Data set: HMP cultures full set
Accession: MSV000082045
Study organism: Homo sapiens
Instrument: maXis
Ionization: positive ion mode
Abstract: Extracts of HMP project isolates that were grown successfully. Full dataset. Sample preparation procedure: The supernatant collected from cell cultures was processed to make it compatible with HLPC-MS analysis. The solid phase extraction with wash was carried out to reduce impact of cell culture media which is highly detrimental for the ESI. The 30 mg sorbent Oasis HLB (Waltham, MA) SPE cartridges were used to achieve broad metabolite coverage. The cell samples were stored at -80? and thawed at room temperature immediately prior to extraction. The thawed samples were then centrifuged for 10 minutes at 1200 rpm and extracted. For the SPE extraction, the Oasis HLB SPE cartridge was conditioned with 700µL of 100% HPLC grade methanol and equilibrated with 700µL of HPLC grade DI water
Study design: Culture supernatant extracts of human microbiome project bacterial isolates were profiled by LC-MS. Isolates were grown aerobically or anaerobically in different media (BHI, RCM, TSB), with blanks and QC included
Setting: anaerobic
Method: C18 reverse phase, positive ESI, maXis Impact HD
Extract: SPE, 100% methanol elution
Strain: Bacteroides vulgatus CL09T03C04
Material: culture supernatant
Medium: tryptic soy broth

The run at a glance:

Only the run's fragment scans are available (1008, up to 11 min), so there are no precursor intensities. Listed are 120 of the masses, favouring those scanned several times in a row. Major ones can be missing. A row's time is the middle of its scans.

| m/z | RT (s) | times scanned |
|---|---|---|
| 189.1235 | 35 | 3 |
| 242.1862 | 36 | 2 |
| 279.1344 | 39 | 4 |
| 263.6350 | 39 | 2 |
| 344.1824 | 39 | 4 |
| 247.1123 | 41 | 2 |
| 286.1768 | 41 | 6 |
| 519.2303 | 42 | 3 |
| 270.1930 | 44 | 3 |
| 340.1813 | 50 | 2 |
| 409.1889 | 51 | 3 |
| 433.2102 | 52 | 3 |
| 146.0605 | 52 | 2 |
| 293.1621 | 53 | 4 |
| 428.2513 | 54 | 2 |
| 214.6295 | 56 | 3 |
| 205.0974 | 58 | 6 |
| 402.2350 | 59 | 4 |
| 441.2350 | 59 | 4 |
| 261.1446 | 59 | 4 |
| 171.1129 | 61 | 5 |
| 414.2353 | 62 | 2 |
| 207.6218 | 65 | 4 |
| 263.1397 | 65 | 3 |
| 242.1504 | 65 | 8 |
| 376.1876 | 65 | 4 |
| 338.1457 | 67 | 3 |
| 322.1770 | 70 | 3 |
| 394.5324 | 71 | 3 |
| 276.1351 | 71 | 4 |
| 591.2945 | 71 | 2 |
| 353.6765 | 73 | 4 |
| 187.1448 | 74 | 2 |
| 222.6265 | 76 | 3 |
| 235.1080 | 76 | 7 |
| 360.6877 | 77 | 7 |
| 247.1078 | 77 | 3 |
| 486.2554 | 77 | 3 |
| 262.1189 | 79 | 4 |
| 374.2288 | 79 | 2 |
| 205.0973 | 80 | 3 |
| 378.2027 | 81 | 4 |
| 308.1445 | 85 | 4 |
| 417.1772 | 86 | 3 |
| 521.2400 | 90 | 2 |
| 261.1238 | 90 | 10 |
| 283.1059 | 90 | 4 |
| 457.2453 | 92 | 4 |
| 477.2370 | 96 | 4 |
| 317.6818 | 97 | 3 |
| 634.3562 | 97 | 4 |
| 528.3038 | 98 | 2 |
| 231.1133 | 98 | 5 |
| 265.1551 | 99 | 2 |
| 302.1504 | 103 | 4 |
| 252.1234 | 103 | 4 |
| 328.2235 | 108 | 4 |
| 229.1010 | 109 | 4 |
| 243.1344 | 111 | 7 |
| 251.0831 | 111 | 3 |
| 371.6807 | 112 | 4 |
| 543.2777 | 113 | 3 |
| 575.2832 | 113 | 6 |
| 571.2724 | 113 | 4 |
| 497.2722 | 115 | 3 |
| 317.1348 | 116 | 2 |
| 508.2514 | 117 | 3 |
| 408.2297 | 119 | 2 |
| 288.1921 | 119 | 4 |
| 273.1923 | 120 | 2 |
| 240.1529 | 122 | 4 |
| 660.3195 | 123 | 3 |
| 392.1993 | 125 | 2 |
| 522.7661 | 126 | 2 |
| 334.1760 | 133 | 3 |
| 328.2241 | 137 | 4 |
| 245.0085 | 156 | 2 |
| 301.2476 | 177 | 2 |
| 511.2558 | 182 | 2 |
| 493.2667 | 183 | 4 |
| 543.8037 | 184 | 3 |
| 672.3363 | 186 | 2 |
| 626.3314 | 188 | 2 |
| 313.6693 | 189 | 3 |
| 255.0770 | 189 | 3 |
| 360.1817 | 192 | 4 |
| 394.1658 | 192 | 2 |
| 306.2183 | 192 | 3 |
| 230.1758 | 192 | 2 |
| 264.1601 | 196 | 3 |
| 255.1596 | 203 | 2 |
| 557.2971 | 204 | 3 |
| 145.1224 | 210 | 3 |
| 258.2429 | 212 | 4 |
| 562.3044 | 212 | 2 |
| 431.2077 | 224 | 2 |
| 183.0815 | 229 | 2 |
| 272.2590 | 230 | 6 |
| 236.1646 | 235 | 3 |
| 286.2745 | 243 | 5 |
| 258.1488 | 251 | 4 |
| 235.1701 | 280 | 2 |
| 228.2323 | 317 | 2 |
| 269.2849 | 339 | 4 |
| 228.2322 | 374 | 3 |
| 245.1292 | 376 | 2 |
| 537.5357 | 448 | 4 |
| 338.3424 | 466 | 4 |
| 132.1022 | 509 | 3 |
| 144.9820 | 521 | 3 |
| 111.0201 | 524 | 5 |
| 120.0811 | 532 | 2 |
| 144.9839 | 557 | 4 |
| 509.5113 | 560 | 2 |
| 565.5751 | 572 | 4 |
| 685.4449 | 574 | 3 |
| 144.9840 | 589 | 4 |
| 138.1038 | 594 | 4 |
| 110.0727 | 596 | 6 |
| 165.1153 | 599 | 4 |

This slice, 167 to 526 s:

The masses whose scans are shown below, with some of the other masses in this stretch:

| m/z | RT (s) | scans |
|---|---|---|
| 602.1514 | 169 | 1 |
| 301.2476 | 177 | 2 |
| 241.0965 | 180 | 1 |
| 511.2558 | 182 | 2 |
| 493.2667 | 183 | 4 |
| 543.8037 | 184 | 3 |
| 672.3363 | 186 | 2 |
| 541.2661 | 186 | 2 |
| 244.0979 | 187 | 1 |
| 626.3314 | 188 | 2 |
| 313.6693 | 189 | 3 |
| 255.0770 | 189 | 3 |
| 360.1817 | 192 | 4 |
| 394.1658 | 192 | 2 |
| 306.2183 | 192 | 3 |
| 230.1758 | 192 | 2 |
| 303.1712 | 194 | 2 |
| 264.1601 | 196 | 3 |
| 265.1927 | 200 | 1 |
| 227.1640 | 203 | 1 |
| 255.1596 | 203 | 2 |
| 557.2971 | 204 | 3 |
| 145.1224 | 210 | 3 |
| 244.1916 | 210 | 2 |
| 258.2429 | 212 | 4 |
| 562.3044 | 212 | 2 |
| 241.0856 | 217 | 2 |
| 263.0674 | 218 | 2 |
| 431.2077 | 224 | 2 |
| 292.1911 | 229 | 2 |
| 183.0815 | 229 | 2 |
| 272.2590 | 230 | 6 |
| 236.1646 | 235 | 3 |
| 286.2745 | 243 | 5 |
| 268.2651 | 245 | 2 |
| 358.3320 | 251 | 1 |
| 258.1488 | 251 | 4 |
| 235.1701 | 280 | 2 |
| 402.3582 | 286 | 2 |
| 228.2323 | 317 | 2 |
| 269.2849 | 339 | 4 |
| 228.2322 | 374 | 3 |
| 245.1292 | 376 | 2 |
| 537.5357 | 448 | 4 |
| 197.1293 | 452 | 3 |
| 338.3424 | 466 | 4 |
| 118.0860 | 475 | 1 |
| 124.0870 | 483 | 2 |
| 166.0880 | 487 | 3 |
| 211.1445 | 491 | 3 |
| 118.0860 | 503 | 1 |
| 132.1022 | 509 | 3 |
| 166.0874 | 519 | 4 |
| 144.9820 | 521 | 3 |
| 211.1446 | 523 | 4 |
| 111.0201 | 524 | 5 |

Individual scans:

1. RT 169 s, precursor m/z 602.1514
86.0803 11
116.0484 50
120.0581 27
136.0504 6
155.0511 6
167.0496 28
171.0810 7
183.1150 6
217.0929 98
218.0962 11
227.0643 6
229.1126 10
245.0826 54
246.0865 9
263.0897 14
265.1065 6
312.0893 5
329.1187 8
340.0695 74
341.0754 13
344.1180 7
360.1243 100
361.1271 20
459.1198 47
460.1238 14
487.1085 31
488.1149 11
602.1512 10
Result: Candidate ion formulas, none certain: C20H34N3O14P2+ 0.35.

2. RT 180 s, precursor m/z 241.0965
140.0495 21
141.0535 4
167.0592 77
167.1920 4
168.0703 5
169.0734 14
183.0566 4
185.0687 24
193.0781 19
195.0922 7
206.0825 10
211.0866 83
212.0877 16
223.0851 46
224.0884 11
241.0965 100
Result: Ion C14H13N2O2+, likely [M+H]+ of C14H12N2O2; structure open. (p = 0.98).
Chance of each structure for C14H12N2O2 [M+H]+: 3-hydroxy-1-(9H-pyrido[3,4-b]indol-1-yl)propan-1-one, O=C(CCO)c1nccc2c1[nH]c1ccccc12 (in silico), p=0.19; none of these, p=0.81
Assigned peaks: 241.0965 precursor; 223.0851 C14H11N2O+ loss of H2O; 211.0866 C13H11N2O+ loss of CH2O; 206.0825 C14H10N2+•; 195.0922 C13H11N2+ loss of CH2O2; 167.0592 C11H7N2+ loss of C3H6O2; 140.0495 C10H6N+

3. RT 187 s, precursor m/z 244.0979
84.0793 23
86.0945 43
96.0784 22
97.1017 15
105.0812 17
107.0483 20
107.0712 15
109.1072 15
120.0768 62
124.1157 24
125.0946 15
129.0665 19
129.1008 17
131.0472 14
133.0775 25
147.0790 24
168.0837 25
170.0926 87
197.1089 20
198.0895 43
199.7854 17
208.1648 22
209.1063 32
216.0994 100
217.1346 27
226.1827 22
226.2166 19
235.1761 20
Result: Ion formula probably C14H14NO3+.

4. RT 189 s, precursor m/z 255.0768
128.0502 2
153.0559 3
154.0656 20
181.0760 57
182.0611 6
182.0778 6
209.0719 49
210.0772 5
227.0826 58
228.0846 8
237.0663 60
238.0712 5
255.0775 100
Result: Level 3: related to the [M+H]+ ion of 3-(9H-pyrido(3,4-b)indol-1-yl)propanoic acid, O=C(O)CCc1nccc2c1[nH]c1ccccc12, with +O -H2 (+13.9793 Da). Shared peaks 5, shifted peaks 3. Likely C14H10N2O3, observed as [M+H]+. Treat the relationship as a lead only.
Assigned peaks: 255.0775 precursor; 237.0663 C14H9N2O2+ loss of H2O; 209.0719 C13H9N2O+ loss of CH2O2; 181.0760 C12H9N2+ loss of C2H2O3; 154.0656 C11H8N+

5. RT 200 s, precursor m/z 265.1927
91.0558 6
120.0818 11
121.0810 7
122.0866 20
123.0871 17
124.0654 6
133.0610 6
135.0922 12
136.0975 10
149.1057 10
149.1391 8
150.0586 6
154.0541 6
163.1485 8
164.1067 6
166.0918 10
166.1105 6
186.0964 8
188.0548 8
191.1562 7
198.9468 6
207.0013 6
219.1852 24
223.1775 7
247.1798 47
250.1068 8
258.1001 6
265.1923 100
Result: Precursor loses CH2O2 to 219.1852. Fragments with one fitting formula: 163.1485 C12H19+.

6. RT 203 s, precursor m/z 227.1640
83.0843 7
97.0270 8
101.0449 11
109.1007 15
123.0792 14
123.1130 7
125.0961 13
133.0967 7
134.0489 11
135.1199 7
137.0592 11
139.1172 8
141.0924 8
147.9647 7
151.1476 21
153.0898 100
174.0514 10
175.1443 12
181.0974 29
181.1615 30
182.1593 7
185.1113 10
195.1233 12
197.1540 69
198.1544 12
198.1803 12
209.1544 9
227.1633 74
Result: Ion formula C13H23O3+; adduct and structure open. (p = 0.98).
Assigned peaks: 227.1633 precursor; 209.1544 C13H21O2+ loss of H2O; 197.1540 C12H21O2+ loss of CH2O; 153.0898 C9H13O2+ loss of C4H10O; 151.1476 C11H19+ loss of C2H4O3; 125.0961 C8H13O+; 123.0792 C8H11O+; 109.1007 C8H13+; 97.0270 C5H5O2+; 83.0843 C6H11+

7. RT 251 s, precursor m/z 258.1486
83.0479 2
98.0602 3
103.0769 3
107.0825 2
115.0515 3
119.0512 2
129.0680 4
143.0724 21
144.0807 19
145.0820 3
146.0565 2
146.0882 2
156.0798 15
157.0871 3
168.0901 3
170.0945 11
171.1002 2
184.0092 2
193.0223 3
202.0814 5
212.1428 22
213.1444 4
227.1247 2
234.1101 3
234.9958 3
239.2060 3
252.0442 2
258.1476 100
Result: Ion C16H20NO2+, likely [M+H]+ of C16H19NO2; structure open. (p = 0.91).
Chance of each structure for C16H19NO2 [M+H]+: 4-methyl-2-(naphthalen-2-ylamino)pentanoic acid, CC(C)CC(Nc1ccc2ccccc2c1)C(=O)O, p=0.09; 4-methyl-2-(naphthalen-1-ylamino)pentanoic acid, CC(C)CC(Nc1cccc2ccccc12)C(=O)O, p=0.03; none of these, p=0.88
Assigned peaks: 258.1476 precursor; 212.1428 C15H18N+ loss of CH2O2; 157.0871 C11H11N+•; 156.0798 C11H10N+; 144.0807 C10H10N+; 143.0724 C10H9N+•; 98.0602 C5H8NO+; 83.0479 C5H7O+

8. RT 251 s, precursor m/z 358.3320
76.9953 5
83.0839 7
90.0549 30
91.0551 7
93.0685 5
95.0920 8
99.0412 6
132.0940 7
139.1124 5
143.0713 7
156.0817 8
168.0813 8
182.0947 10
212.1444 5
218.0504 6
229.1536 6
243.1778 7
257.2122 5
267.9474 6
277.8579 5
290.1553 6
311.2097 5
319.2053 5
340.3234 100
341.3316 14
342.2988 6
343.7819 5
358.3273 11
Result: Ion formula C21H44NO3+; adduct and structure open.

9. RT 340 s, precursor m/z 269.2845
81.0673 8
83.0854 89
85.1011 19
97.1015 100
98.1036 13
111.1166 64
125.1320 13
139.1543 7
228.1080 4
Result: Tentatively the lipid FOH 18:1 (C18H36O, [M+H]+). (p = 0.51).
Assigned peaks: 125.1320 C9H17+; 111.1166 C8H15+; 97.1015 C7H13+; 85.1011 C6H13+; 83.0854 C6H11+

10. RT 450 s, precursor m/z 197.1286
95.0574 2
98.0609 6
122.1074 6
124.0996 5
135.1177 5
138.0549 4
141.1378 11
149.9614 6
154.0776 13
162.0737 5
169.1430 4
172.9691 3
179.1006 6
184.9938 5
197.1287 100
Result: Ion formula probably C10H17N2O2+. A better scan would help confirm this.

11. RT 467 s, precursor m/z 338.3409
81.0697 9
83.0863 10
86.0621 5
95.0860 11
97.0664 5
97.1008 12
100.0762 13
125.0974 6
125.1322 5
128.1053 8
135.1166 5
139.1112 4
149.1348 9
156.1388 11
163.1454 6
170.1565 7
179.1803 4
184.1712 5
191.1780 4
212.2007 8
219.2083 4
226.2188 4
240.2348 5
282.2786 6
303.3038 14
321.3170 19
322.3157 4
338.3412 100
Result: Ion formula C22H44NO+; adduct and structure open.

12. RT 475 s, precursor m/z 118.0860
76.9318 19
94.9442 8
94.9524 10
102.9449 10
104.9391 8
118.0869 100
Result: Ion formula C5H12NO2+; adduct and structure open.

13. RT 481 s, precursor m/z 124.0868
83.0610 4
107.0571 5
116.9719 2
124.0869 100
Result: Ion formula C6H10N3+; adduct and structure open. A better scan would help confirm this.

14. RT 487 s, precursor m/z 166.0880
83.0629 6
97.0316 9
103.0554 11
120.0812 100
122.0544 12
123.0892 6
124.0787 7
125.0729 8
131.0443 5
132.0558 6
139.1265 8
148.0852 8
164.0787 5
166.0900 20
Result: Precursor loses CH2O2 to 120.0812. Fragments with one fitting formula: 120.0812 C8H10N+. Commonly read as 120.0812 (phenylalanine immonium), though other structures fit.

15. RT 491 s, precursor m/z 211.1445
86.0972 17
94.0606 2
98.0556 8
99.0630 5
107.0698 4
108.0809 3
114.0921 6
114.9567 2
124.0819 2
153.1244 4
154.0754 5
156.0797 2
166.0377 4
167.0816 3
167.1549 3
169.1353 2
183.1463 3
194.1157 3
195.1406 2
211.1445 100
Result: Ion C11H19N2O2+, likely [M+H]+ of C11H18N2O2; structure open.

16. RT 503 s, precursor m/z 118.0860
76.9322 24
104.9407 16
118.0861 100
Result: Ion formula probably C5H12NO2+. A better scan would help confirm this.

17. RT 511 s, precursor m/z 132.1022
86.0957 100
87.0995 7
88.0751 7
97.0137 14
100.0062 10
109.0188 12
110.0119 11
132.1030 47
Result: Ion C6H14NO2+, likely [M+H]+ of C6H13NO2; structure open. (p = 0.92). Class: Carboxylic acids and derivatives. A better scan would help confirm this.
Chance of each structure for C6H13NO2 [M+H]+: Leucine, CC(C)CC(N)C(=O)O, p=0.47; Isoleucine, CCC(C)C(N)C(=O)O, p=0.06; none of these, p=0.47
Assigned peaks: 132.1030 precursor; 88.0751 C4H10NO+ loss of C2H4O; 86.0957 C5H12N+ loss of CH2O2

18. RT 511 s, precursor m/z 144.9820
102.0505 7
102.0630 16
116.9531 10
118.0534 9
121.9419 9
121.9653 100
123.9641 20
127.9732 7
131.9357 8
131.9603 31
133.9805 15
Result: Ion formula probably C2H7ClO3P+. A better scan would help confirm this. Some main peaks are unassigned, so the spectrum may be mixed.

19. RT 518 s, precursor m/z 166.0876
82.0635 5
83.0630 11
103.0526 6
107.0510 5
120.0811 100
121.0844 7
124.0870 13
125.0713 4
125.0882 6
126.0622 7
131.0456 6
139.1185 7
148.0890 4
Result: Precursor loses CH2O2 to 120.0811. Fragments with one fitting formula: 120.0811 C8H10N+. Commonly read as 120.0811 (phenylalanine immonium), though other structures fit. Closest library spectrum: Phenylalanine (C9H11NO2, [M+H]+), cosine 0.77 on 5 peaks; too weak to name it.

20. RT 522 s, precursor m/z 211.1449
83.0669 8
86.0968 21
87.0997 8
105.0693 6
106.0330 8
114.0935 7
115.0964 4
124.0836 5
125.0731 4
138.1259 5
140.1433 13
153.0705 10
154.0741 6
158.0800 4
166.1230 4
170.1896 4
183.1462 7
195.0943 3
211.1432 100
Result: Ion C11H19N2O2+, likely [M+H]+ of C11H18N2O2; structure open.

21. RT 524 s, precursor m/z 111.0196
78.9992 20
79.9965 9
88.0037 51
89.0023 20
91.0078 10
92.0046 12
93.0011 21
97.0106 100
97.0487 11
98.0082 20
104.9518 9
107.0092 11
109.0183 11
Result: Ion formula probably C2H8O3P+. A better scan would help confirm this. Some main peaks are unassigned, so the spectrum may be mixed.

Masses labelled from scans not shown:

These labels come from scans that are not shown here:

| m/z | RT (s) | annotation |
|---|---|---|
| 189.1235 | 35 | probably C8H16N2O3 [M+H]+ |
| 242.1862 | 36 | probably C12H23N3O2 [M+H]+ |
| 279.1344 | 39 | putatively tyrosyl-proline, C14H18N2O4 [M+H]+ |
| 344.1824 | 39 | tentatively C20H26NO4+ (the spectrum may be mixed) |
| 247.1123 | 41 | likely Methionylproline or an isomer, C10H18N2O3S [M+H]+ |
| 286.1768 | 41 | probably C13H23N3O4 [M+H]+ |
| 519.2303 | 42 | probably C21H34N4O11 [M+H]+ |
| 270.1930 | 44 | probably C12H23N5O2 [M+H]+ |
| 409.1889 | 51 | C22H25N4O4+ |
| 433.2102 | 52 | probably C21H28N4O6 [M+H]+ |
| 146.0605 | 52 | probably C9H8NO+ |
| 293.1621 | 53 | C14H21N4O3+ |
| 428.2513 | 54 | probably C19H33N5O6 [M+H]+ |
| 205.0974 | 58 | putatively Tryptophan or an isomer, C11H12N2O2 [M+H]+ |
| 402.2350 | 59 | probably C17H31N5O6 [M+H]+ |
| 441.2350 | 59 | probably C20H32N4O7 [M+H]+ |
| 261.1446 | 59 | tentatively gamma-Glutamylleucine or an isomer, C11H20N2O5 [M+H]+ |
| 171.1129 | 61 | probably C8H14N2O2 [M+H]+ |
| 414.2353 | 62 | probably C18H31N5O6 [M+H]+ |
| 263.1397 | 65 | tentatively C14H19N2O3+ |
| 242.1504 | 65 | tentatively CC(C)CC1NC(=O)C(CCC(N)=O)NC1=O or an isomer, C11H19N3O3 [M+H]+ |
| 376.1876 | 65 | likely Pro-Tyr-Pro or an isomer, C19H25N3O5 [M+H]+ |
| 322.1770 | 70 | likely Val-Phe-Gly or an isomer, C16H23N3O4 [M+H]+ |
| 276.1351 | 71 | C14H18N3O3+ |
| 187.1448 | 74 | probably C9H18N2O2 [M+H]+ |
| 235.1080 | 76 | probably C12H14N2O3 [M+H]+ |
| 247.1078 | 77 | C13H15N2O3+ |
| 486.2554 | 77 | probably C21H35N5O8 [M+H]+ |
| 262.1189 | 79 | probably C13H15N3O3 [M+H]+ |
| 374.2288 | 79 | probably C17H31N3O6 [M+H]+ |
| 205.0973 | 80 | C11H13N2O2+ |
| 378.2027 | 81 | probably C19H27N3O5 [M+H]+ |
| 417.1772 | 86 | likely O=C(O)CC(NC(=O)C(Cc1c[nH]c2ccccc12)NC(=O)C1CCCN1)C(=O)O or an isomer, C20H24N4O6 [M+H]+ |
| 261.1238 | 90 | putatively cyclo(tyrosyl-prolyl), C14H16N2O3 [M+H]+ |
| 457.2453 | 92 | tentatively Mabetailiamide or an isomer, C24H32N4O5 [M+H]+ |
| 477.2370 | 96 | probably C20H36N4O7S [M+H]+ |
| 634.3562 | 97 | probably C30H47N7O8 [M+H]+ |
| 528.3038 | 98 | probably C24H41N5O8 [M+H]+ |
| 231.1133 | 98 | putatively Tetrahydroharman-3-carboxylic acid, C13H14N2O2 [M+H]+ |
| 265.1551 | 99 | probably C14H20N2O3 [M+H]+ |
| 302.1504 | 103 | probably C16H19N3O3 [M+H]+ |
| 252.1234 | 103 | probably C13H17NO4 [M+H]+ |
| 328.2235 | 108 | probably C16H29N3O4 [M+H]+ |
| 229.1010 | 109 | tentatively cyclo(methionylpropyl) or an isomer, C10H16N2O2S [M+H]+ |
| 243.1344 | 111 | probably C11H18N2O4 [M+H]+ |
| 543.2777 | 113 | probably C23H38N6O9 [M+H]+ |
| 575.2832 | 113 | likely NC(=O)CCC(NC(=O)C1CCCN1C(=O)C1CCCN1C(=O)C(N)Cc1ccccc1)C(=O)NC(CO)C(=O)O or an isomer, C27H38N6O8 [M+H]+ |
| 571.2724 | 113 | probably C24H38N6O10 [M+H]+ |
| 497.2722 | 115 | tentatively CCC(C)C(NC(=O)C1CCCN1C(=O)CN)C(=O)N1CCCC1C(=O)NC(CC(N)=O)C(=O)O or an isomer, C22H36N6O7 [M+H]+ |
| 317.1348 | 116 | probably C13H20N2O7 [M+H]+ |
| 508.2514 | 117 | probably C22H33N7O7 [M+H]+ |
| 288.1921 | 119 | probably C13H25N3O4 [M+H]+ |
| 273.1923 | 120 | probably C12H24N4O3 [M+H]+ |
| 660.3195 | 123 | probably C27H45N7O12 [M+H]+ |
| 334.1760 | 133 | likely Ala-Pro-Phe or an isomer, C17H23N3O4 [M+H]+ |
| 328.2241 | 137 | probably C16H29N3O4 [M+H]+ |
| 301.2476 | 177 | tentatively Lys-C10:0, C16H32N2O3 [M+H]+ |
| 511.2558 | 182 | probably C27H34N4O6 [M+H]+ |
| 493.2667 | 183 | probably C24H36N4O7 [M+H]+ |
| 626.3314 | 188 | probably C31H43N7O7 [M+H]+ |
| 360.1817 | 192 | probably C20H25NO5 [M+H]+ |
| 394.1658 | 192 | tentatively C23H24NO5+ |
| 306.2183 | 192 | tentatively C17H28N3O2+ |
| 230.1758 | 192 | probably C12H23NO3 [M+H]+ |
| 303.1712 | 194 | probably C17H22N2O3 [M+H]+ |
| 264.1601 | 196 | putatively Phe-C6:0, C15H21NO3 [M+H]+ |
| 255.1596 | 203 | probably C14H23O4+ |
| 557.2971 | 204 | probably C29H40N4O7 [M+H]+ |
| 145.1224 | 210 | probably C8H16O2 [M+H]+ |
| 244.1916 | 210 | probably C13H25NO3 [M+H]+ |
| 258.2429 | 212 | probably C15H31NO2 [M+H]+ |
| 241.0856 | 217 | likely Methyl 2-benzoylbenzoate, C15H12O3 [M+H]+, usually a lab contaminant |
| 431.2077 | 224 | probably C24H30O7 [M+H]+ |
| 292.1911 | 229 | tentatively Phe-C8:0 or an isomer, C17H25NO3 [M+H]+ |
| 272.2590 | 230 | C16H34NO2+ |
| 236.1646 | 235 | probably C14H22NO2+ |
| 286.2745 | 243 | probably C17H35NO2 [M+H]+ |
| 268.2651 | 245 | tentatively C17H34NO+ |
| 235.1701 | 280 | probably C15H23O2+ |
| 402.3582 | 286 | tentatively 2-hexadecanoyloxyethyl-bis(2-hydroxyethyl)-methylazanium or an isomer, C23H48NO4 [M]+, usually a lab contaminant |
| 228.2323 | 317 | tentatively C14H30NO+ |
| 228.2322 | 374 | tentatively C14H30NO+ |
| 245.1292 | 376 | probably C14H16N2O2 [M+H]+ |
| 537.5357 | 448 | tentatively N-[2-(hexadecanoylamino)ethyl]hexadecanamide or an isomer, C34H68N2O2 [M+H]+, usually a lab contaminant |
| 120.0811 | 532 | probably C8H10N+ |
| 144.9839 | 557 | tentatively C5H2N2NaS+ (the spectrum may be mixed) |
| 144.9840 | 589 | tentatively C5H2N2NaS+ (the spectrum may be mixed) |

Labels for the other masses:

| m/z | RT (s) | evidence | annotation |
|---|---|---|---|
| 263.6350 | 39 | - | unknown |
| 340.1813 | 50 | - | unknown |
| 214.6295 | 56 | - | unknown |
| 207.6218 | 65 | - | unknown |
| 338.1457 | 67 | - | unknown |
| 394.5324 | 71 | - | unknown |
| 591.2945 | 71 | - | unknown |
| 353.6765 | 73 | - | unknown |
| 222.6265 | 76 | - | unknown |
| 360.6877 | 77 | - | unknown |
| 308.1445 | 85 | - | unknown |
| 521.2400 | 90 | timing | probably [2M+H]+ of the molecule that gives 261.1238 (putatively cyclo(tyrosyl-prolyl)) |
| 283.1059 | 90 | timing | probably [M+Na]+ of the molecule that gives 261.1238 (putatively cyclo(tyrosyl-prolyl)) |
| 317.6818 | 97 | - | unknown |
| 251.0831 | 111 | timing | probably [M+Na]+ of the molecule that gives 229.1010 (tentatively cyclo(methionylpropyl) or an isomer) |
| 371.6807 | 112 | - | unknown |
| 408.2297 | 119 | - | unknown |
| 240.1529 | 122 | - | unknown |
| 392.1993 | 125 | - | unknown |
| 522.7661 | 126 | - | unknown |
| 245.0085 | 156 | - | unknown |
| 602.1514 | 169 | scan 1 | unknown |
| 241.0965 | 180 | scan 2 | probably C14H12N2O2 [M+H]+ |
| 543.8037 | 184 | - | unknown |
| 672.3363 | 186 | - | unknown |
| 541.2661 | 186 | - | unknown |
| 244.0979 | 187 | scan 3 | tentatively C14H14NO3+ |
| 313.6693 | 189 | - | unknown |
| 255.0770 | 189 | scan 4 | probably C14H10N2O3 [M+H]+ |
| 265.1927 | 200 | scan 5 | unknown |
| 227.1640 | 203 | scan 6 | C13H23O3+ |
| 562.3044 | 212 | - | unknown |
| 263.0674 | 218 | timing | probably [M+Na]+ of the molecule that gives 241.0856 (likely Methyl 2-benzoylbenzoate), usually a lab contaminant |
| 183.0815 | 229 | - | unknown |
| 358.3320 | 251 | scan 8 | probably C21H44NO3+ |
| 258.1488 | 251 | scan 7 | probably C16H19NO2 [M+H]+ |
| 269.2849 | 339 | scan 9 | tentatively FOH 18:1, C18H36O [M+H]+ |
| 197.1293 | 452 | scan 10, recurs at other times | tentatively C10H17N2O2+ (perhaps background, or a peak's tail) |
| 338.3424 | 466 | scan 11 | probably C22H44NO+ |
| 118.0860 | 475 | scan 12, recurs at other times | probably C5H12NO2+ (perhaps background, or a peak's tail) |
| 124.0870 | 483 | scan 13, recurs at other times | probably C6H10N3+ (perhaps background, or a peak's tail) |
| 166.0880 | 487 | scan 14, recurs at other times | unknown (perhaps background, or a peak's tail) |
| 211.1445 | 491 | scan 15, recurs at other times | probably C11H18N2O2 [M+H]+ (perhaps background, or a peak's tail) |
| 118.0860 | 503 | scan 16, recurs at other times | tentatively C5H12NO2+ (perhaps background, or a peak's tail) |
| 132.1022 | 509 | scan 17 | probably C6H13NO2 [M+H]+ |
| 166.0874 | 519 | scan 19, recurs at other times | unknown (perhaps background, or a peak's tail) |
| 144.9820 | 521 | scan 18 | tentatively C2H7ClO3P+ (the spectrum may be mixed) |
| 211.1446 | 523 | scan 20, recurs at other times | probably C11H18N2O2 [M+H]+ (perhaps background, or a peak's tail) |
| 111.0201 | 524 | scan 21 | tentatively C2H8O3P+ (the spectrum may be mixed) |
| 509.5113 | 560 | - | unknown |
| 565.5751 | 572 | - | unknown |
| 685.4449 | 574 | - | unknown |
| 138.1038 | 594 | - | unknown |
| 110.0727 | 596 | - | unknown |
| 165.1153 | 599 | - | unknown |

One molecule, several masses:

- At 90 s, 3 masses probably come from one molecule, putatively cyclo(tyrosyl-prolyl) (C14H16N2O3): 261.1238 [M+H]+, 283.1059 [M+Na]+ and 521.2400 [2M+H]+.
- At 109 s, 2 masses probably come from one molecule, tentatively cyclo(methionylpropyl) or an isomer (C10H16N2O2S): 229.1010 [M+H]+ and 251.0831 [M+Na]+.
- At 217 s, 2 masses probably come from one molecule, likely Methyl 2-benzoylbenzoate (C15H12O3), usually a lab contaminant: 241.0856 [M+H]+ and 263.0674 [M+Na]+.